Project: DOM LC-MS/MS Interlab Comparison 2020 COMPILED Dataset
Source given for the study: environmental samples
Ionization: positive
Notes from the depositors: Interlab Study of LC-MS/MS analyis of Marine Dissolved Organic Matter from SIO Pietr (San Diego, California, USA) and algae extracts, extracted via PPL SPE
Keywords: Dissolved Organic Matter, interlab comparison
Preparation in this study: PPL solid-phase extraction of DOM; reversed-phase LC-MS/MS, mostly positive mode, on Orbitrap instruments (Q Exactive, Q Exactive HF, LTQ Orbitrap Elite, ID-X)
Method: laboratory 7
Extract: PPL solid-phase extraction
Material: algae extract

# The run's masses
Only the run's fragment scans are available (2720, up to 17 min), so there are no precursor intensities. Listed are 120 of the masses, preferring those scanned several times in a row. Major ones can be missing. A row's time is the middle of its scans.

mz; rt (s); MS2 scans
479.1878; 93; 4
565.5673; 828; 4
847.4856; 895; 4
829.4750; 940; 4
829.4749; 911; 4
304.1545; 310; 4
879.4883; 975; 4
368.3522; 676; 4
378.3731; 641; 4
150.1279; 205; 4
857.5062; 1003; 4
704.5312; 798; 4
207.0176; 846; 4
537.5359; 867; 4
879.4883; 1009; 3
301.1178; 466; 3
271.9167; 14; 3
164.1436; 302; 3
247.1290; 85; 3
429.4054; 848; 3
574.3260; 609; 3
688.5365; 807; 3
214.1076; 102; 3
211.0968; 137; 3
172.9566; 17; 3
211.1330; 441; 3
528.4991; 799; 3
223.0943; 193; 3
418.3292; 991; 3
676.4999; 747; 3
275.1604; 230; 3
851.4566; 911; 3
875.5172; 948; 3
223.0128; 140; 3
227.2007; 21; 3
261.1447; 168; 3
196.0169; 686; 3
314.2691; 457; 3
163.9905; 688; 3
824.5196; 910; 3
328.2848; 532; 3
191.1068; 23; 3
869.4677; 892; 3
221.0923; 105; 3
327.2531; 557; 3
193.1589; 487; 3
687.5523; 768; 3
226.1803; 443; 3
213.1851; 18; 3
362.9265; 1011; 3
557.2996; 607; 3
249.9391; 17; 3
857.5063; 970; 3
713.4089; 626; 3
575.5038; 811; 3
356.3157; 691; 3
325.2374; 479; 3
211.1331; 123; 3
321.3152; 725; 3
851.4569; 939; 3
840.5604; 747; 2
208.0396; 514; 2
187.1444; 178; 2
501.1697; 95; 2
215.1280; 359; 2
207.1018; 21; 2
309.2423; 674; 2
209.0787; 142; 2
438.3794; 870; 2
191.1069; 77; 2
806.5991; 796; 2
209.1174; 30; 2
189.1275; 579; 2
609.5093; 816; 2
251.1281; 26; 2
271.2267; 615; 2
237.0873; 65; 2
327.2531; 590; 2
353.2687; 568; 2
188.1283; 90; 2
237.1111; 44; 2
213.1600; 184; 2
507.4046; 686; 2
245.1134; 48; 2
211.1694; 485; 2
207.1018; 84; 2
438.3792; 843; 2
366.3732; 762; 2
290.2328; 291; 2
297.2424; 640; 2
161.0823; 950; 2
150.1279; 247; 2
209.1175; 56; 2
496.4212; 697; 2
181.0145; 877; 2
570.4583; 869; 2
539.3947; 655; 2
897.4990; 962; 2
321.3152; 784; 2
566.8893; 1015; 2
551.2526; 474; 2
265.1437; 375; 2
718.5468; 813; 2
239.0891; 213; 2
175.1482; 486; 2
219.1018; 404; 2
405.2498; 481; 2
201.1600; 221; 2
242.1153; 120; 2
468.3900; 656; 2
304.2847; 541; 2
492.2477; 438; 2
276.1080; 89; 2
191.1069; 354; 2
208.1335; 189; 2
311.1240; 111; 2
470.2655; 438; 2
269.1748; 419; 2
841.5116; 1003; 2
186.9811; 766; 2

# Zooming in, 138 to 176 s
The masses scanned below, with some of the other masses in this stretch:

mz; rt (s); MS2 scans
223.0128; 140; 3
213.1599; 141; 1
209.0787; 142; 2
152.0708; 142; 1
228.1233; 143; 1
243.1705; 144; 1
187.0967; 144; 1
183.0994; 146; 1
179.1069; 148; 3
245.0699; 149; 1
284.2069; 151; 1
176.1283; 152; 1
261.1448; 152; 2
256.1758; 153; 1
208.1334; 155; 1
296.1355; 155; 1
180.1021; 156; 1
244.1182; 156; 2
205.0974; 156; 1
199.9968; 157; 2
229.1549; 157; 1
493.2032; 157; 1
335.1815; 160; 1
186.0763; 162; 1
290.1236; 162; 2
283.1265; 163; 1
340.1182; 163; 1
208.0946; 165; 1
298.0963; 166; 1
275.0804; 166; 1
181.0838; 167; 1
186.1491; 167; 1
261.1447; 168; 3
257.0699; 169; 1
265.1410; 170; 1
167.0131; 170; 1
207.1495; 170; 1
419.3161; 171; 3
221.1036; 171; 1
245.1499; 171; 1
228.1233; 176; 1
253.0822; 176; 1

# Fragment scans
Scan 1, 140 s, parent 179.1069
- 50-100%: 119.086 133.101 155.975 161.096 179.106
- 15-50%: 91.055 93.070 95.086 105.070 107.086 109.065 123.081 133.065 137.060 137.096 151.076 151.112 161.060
The ion is C11H15O2+.
Fragment ions: 91.055 = C7H7+ (loss of C4H8O2); 93.070 = C7H9+ (loss of C4H6O2); 95.086 = C7H11+ (loss of C4H4O2); 105.070 = C8H9+ (loss of C3H6O2); 107.086 = C8H11+ (loss of C3H4O2); 109.065 = C7H9O+ (loss of C4H6O); 119.086 = C9H11+ (loss of C2H4O2); 123.081 = C8H11O+ (loss of C3H4O); 133.065 = C9H9O+ (loss of C2H6O); 133.101 = C10H13+ (loss of CH2O2); 137.060 = C8H9O2+ (loss of C3H6); 137.096 = C9H13O+ (loss of C2H2O); 151.076 = C9H11O2+ (loss of C2H4); 151.112 = C10H15O+ (loss of CO); 161.096 = C11H13O+ (loss of H2O); 179.106 = precursor

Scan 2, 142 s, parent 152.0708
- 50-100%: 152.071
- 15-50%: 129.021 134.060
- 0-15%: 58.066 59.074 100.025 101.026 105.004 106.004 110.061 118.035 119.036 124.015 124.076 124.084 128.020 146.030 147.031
The ion is C8H10NO2+.
Fragment ions: 110.061 = C6H8NO+ (loss of C2H2O); 119.036 = C7H5NO+•; 124.076 = C7H10NO+ (loss of CO); 134.060 = C8H8NO+ (loss of H2O); 152.071 = precursor

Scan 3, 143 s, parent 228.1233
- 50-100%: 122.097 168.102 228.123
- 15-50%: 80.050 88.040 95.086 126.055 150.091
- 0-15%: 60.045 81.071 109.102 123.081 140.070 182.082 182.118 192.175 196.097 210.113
The ion is C11H18NO4+. Likely class: Carboxylic acids and derivatives.
Fragment ions: 60.045 = C2H6NO+; 80.050 = C5H6N+; 81.071 = C6H9+; 88.040 = C3H6NO2+; 95.086 = C7H11+; 109.102 = C8H13+; 122.097 = C8H12N+; 123.081 = C8H11O+; 126.055 = C6H8NO2+; 140.070 = C7H10NO2+ (loss of C4H8O2); 150.091 = C9H12NO+ (loss of C2H6O3); 168.102 = C9H14NO2+ (loss of C2H4O2); 182.118 = C10H16NO2+ (loss of CH2O2); 196.097 = C10H14NO3+ (loss of CH4O); 210.113 = C11H16NO3+ (loss of H2O); 228.123 = precursor

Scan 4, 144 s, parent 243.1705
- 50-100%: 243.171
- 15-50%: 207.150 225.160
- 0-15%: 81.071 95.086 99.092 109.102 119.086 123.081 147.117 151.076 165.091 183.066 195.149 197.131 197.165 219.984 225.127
The ion is C12H23N2O3+.
Fragment ions: 81.071 = C6H9+; 95.086 = C7H11+; 99.092 = C5H11N2+; 109.102 = C8H13+; 119.086 = C9H11+; 123.081 = C8H11O+; 147.117 = C11H15+; 151.076 = C9H11O2+; 165.091 = C10H13O2+; 195.149 = C11H19N2O+ (loss of CH4O2); 197.165 = C11H21N2O+ (loss of CH2O2); 207.150 = C12H19N2O+ (loss of 2 H2O); 225.160 = C12H21N2O2+ (loss of H2O); 243.171 = precursor

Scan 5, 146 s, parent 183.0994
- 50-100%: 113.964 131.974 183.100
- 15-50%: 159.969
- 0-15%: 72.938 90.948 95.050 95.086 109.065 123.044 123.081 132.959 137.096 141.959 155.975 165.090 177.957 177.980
Best ion formula, uncertain: C6H11N6O+. A better scan would help confirm this. Some main peaks are unassigned, so the spectrum may be mixed.

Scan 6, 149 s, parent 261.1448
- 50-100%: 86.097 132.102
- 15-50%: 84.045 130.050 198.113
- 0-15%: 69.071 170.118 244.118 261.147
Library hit: gamma-Glutamylleucine; C11H20N2O5; [M+H]+; CC(C)CC(NC(=O)CCC(N)C(=O)O)C(=O)O. Regioisomers cannot be ruled out by MS2. Class: Carboxylic acids and derivatives.
Fragment ions: 84.045 = C4H6NO+; 86.097 = C5H12N+; 130.050 = C5H8NO3+; 132.102 = C6H14NO2+; 170.118 = C9H16NO2+ (loss of C2H5NO3); 198.113 = C10H16NO3+ (loss of CH5NO2); 244.118 = C11H18NO5+ (loss of NH3); 261.147 = precursor

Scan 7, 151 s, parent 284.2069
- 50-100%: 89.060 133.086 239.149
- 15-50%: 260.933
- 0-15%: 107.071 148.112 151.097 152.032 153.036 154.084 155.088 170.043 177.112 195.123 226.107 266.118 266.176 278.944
Likely formula C12H26O6 ([M+NH4]+, ion C12H30NO6+). Likely class: Organooxygen compounds.
Structure candidates for C12H26O6 [M+NH4]+, most likely first: 3,6,9,12,15-Pentaoxaheptadecan-1-ol, CCOCCOCCOCCOCCOCCO: 43%; other: 57%
Fragment ions: 89.060 = C4H9O2+; 107.071 = C4H11O3+; 133.086 = C6H13O3+; 151.097 = C6H15O4+; 195.123 = C8H19O5+ (loss of C4H11NO); 239.149 = C10H23O6+ (loss of C2H7N)

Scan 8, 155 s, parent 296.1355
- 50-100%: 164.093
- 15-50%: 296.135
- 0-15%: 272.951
Tentatively N6,N6-Dimethyladenosine, CN(C)c1ncnc2c1ncn2C1OC(CO)C(O)C1O or a related isomer (C12H17N5O4, [M+H]+). Likely class: Purine nucleosides.
Structure candidates for C12H17N5O4 [M+H]+, most likely first: N6,N6-Dimethyladenosine, CN(C)c1ncnc2c1ncn2C1OC(CO)C(O)C1O: 48%; n6-ethyladenosine, CCNc1ncnc2c1ncn2C1OC(CO)C(O)C1O: 7%; CNc1nc(C)nc2c1ncn2C1OC(CO)C(O)C1O: 4%; other: 41%
Fragment ions: 164.093 = C7H10N5+; 296.135 = precursor

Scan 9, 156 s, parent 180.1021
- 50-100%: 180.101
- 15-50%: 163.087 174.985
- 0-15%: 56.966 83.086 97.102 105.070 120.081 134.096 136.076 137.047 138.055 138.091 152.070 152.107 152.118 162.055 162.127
Likely formula C10H13NO2 ([M+H]+, ion C10H14NO2+).

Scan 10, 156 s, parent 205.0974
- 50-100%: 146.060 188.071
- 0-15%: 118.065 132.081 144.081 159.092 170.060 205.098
Putatively Tryptophan (C11H12N2O2, [M+H]+): NC(Cc1c[nH]c2ccccc12)C(=O)O Could also be O=C(O)CNCc1c[nH]c2ccccc12. Compound class: Organoheterocyclic compounds > Indoles and derivatives.
Fragment ions: 118.065 = C8H8N+ (loss of C3H5NO2); 132.081 = C9H10N+ (loss of C2H3NO2); 144.081 = C10H10N+ (loss of CH3NO2); 146.060 = C9H8NO+ (loss of C2H5NO); 159.092 = C10H11N2+ (loss of CH2O2); 170.060 = C11H8NO+ (loss of H2O + NH3); 188.071 = C11H10NO2+ (loss of NH3); 205.098 = precursor

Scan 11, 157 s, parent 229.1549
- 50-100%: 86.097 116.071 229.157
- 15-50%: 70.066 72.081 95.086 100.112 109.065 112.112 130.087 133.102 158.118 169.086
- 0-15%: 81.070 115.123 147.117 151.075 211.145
Likely formula C11H20N2O3 ([M+H]+, ion C11H21N2O3+). Likely class: Carboxylic acids and derivatives.
Structure candidates for C11H20N2O3 [M+H]+, most likely first: Leucylproline, CC(C)CC(N)C(=O)N1CCCC1C(=O)O: 14%; other: 86%
Fragment ions: 70.066 = C4H8N+; 72.081 = C4H10N+; 81.070 = C6H9+; 86.097 = C5H12N+; 95.086 = C7H11+; 100.112 = C6H14N+; 109.065 = C7H9O+; 112.112 = C7H14N+; 115.123 = C6H15N2+; 116.071 = C5H10NO2+; 130.087 = C6H12NO2+ (loss of C5H9NO); 133.102 = C10H13+; 151.075 = C9H11O2+; 158.118 = C8H16NO2+ (loss of C3H5NO); 169.086 = C9H13O3+ (loss of C2H8N2); 211.145 = C11H19N2O2+ (loss of H2O); 229.157 = precursor

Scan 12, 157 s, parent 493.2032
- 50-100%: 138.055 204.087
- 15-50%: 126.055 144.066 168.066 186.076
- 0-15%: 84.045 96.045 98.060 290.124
The ion is C20H33N2O12+. Likely class: Organooxygen compounds.
Fragment ions: 84.045 = C4H6NO+; 98.060 = C5H8NO+; 126.055 = C6H8NO2+; 138.055 = C7H8NO2+; 144.066 = C6H10NO3+; 168.066 = C8H10NO3+; 186.076 = C8H12NO4+; 204.087 = C8H14NO5+

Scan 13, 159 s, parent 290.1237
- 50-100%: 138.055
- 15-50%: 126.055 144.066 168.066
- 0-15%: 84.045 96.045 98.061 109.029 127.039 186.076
The ion is C12H20NO7+. Likely class: Organooxygen compounds.
Fragment ions: 84.045 = C4H6NO+; 96.045 = C5H6NO+; 98.061 = C5H8NO+; 126.055 = C6H8NO2+; 138.055 = C7H8NO2+; 144.066 = C6H10NO3+; 168.066 = C8H10NO3+; 186.076 = C8H12NO4+

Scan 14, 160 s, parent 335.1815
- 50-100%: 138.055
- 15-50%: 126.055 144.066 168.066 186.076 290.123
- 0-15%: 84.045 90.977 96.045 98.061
Best ion formula, uncertain: C14H27N2O7+. Likely class: Organooxygen compounds.
Fragment ions: 98.061 = C5H8NO+; 126.055 = C6H8NO2+; 138.055 = C7H8NO2+; 144.066 = C6H10NO3+; 168.066 = C8H10NO3+; 186.076 = C8H12NO4+; 290.123 = C12H20NO7+ (loss of C2H7N)

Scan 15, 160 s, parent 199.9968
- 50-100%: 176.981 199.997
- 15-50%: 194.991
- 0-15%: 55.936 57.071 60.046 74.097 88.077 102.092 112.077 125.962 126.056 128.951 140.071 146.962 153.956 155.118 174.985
Likely inorganic or metal-containing ion.

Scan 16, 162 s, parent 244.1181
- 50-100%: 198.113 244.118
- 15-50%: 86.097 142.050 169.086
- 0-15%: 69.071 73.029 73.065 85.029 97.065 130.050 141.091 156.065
This mass peaks at the same time as that of scan 6, and the two masses fit one molecule, C11H20N2O5, as [M+H]+ there and [M+H-NH3]+ here. The ion is then C11H18NO5+.
Fragment ions: 69.071 = C5H9+; 73.065 = C4H9O+; 85.029 = C4H5O2+; 86.097 = C5H12N+; 130.050 = C5H8NO3+; 142.050 = C6H8NO3+; 169.086 = C9H13O3+ (loss of C2H5NO2); 198.113 = C10H16NO3+ (loss of CH2O2); 244.118 = precursor

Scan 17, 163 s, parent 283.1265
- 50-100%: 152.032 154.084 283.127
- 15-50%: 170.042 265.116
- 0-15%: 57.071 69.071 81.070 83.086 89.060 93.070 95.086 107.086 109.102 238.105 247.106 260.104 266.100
Tentatively gamma-Glutamylleucine, CC(C)CC(NC(=O)CCC(N)C(=O)O)C(=O)O or a related isomer (C11H20N2O5, [M+Na]+). Likely class: Carboxylic acids and derivatives.
Structure candidates for C11H20N2O5 [M+Na]+, most likely first: gamma-Glutamylleucine, CC(C)CC(NC(=O)CCC(N)C(=O)O)C(=O)O: 15%; 2-[[(4S)-4-amino-4-carboxybutanoyl]amino]hexanoic acid, CCCCC(NC(=O)CCC(N)C(=O)O)C(=O)O: 5%; gamma-Glu-Ile, CCC(C)C(NC(=O)CCC(N)C(=O)O)C(=O)O: 3%; other: 77%
Fragment ions: 57.071 = C4H9+; 69.071 = C5H9+; 81.070 = C6H9+; 83.086 = C6H11+; 89.060 = C4H9O2+; 93.070 = C7H9+; 95.086 = C7H11+; 107.086 = C8H11+; 109.102 = C8H13+; 152.032 = C5H7NNaO3+; 154.084 = C6H13NNaO2+; 170.042 = C5H9NNaO4+; 238.105 = C10H17NNaO4+ (loss of CH3NO); 265.116 = C11H18N2NaO4+ (loss of H2O); 266.100 = C11H17NNaO5+ (loss of NH3); 283.127 = precursor

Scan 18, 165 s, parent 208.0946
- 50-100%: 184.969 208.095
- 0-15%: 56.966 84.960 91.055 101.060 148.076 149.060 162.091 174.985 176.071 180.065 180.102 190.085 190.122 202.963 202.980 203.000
Best ion formula, uncertain: C9H15NNaO3+. Another ion of the same compound would help confirm this.

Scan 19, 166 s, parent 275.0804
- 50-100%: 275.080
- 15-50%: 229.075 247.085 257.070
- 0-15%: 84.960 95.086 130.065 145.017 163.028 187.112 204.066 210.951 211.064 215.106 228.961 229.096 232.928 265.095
Likely metal adduct ion.

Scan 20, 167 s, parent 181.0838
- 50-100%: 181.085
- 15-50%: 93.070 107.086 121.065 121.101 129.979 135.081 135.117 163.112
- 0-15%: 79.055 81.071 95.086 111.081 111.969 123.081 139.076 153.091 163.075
Best ion formula, uncertain: C8H14NaO3+.
Fragment ions: 79.055 = C6H7+; 81.071 = C6H9+; 93.070 = C7H9+; 95.086 = C7H11+ (loss of CH3NaO3); 107.086 = C8H11+; 111.081 = C7H11O+ (loss of CH3NaO2); 121.065 = C8H9O+; 123.081 = C8H11O+; 139.076 = C8H11O2+; 181.085 = precursor

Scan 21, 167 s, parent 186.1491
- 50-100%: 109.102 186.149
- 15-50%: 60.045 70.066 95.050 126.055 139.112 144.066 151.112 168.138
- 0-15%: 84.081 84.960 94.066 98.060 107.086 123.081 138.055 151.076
Likely formula C10H19NO2 ([M+H]+, ion C10H20NO2+).
Structure candidates for C10H19NO2 [M+H]+, most likely first: Atagabalin, CC1CC(CN)(CC(=O)O)CC1C: 23%; other: 77%
Fragment ions: 60.045 = C2H6NO+; 70.066 = C4H8N+; 84.081 = C5H10N+; 94.066 = C6H8N+; 95.050 = C6H7O+; 98.060 = C5H8NO+ (loss of C5H12O); 107.086 = C8H11+; 109.102 = C8H13+ (loss of C2H7NO2); 123.081 = C8H11O+; 139.112 = C9H15O+ (loss of CH5NO); 151.112 = C10H15O+ (loss of H2O + NH3); 168.138 = C10H18NO+ (loss of H2O); 186.149 = precursor

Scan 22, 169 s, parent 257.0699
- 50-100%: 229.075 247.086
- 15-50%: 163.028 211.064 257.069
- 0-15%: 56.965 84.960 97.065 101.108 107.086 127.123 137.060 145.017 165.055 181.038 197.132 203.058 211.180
Likely metal adduct ion.

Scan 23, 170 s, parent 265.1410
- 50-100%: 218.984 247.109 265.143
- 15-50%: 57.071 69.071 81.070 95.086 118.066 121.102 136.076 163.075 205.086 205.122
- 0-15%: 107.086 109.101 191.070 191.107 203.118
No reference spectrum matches. No formula scored well. Low-mass fragments fit 121.102 C9H13+, 118.066 C8H8N+, 109.101 C8H13+, 107.086 C8H11+, 81.070 C6H9+, 69.071 C5H9+.

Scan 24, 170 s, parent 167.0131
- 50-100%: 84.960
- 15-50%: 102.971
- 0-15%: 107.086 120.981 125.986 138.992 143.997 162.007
Likely inorganic or metal-containing ion.

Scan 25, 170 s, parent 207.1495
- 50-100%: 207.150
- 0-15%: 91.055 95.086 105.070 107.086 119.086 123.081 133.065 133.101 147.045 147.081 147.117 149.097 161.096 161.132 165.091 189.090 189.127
Best ion formula, uncertain: C12H19N2O+.
Fragment ions: 91.055 = C7H7+; 95.086 = C7H11+; 105.070 = C8H9+; 107.086 = C8H11+; 119.086 = C9H11+ (loss of C3H8N2O); 123.081 = C8H11O+ (loss of C4H8N2); 133.065 = C9H9O+ (loss of C3H10N2); 133.101 = C10H13+ (loss of C2H6N2O); 147.081 = C10H11O+ (loss of C2H8N2); 147.117 = C11H15+ (loss of CH4N2O); 149.097 = C10H13O+ (loss of C2H6N2); 161.096 = C11H13O+ (loss of CH6N2); 207.150 = precursor

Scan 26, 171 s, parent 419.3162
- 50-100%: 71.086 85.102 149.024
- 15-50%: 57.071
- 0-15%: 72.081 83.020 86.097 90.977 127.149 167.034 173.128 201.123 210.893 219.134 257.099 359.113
Likely formula C26H42O4 ([M+H]+, ion C26H43O4+). Likely class: Benzene and substituted derivatives.
Fragment ions: 57.071 = C4H9+; 71.086 = C5H11+; 85.102 = C6H13+; 127.149 = C9H19+; 149.024 = C8H5O3+; 167.034 = C8H7O4+

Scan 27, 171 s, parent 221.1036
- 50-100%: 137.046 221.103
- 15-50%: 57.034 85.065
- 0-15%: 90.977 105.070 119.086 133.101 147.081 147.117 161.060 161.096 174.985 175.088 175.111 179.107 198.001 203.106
Likely formula C10H12N4O2 ([M+H]+, ion C10H13N4O2+). Likely class: Imidazopyrimidines.
Structure candidates for C10H12N4O2 [M+H]+, most likely first: CCC(=O)CCn1cnc2c(=O)[nH]cnc21 (in silico): 14%; other: 86%
Fragment ions: 57.034 = C3H5O+; 85.065 = C5H9O+; 105.070 = C8H9+; 137.046 = C5H5N4O+ (loss of C5H8O); 221.103 = precursor

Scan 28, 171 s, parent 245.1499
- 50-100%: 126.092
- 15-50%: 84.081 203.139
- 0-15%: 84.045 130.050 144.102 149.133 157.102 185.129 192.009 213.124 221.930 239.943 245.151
Likely formula C11H20N2O4 ([M+H]+, ion C11H21N2O4+). Likely class: Carboxylic acids and derivatives.
Structure candidates for C11H20N2O4 [M+H]+, most likely first: methyl (2S)-2,6-diacetamidohexanoate, COC(=O)C(CCCCNC(C)=O)NC(C)=O (in silico): 15%; other: 85%
Fragment ions: 84.081 = C5H10N+; 126.092 = C7H12NO+; 203.139 = C9H19N2O3+ (loss of C2H2O); 213.124 = C10H17N2O3+ (loss of CH4O); 245.151 = precursor

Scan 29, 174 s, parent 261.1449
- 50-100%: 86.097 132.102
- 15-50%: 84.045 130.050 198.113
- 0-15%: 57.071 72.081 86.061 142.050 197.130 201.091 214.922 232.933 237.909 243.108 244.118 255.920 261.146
Putatively gamma-Glutamylleucine (C11H20N2O5, [M+H]+): CC(C)CC(NC(=O)CCC(N)C(=O)O)C(=O)O Regioisomers cannot be ruled out by MS2. Compound class: Organic acids and derivatives > Carboxylic acids and derivatives.
Fragment ions: 84.045 = C4H6NO+; 86.061 = C4H8NO+; 86.097 = C5H12N+; 130.050 = C5H8NO3+; 132.102 = C6H14NO2+; 142.050 = C6H8NO3+; 198.113 = C10H16NO3+ (loss of CH5NO2); 244.118 = C11H18NO5+ (loss of NH3); 261.146 = precursor

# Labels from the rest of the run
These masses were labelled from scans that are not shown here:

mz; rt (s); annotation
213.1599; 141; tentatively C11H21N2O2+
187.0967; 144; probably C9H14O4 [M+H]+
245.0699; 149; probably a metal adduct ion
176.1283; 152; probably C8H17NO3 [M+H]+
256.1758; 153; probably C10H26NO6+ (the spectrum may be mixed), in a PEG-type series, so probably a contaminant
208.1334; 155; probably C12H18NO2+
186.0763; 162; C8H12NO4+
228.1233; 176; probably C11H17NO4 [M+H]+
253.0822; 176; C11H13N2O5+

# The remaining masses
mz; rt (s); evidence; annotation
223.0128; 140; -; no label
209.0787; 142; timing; probably [M+Na]+ of the molecule that gives 187.0967 (C9H14O4)
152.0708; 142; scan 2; C8H10NO2+
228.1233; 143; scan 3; C11H18NO4+
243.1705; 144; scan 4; C12H23N2O3+
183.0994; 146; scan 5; tentatively C6H11N6O+ (the spectrum may be mixed)
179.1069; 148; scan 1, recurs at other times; C11H15O2+ (perhaps background, or a peak's tail)
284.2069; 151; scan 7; probably C12H26O6 [M+NH4]+
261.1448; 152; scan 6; putatively gamma-Glutamylleucine or an isomer, C11H20N2O5 [M+H]+
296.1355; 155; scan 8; tentatively N6,N6-Dimethyladenosine or an isomer, C12H17N5O4 [M+H]+
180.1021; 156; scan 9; probably C10H13NO2 [M+H]+
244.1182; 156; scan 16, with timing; probably [M+H-NH3]+ of the molecule that gives 261.1448 (putatively gamma-Glutamylleucine or an isomer)
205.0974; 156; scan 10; putatively Tryptophan or an isomer, C11H12N2O2 [M+H]+
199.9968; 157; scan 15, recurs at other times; probably an inorganic or metal-containing ion (perhaps background, or a peak's tail)
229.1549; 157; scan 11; probably C11H20N2O3 [M+H]+
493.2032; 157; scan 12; C20H33N2O12+
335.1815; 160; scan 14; tentatively C14H27N2O7+
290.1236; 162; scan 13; C12H20NO7+
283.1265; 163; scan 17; tentatively gamma-Glutamylleucine or an isomer, C11H20N2O5 [M+Na]+
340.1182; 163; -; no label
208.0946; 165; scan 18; tentatively C9H15NNaO3+
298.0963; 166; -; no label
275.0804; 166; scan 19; probably a metal adduct ion
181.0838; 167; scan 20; tentatively C8H14NaO3+
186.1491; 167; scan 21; probably C10H19NO2 [M+H]+
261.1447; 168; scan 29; putatively gamma-Glutamylleucine or an isomer, C11H20N2O5 [M+H]+
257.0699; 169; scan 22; probably a metal adduct ion
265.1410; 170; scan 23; no label
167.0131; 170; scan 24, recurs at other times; probably an inorganic or metal-containing ion (perhaps background, or a peak's tail)
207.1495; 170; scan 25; tentatively C12H19N2O+
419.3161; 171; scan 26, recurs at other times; probably C26H42O4 [M+H]+ (perhaps background, or a peak's tail)
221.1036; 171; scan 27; probably C10H12N4O2 [M+H]+
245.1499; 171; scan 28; probably C11H20N2O4 [M+H]+

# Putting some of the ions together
- At 144 s, 2 masses probably come from one molecule, C9H14O4: 187.0967 [M+H]+ and 209.0787 [M+Na]+.
- At 152 s, 2 masses probably come from one molecule, putatively gamma-Glutamylleucine or an isomer (C11H20N2O5): 261.1448 [M+H]+ and 244.1182 [M+H-NH3]+.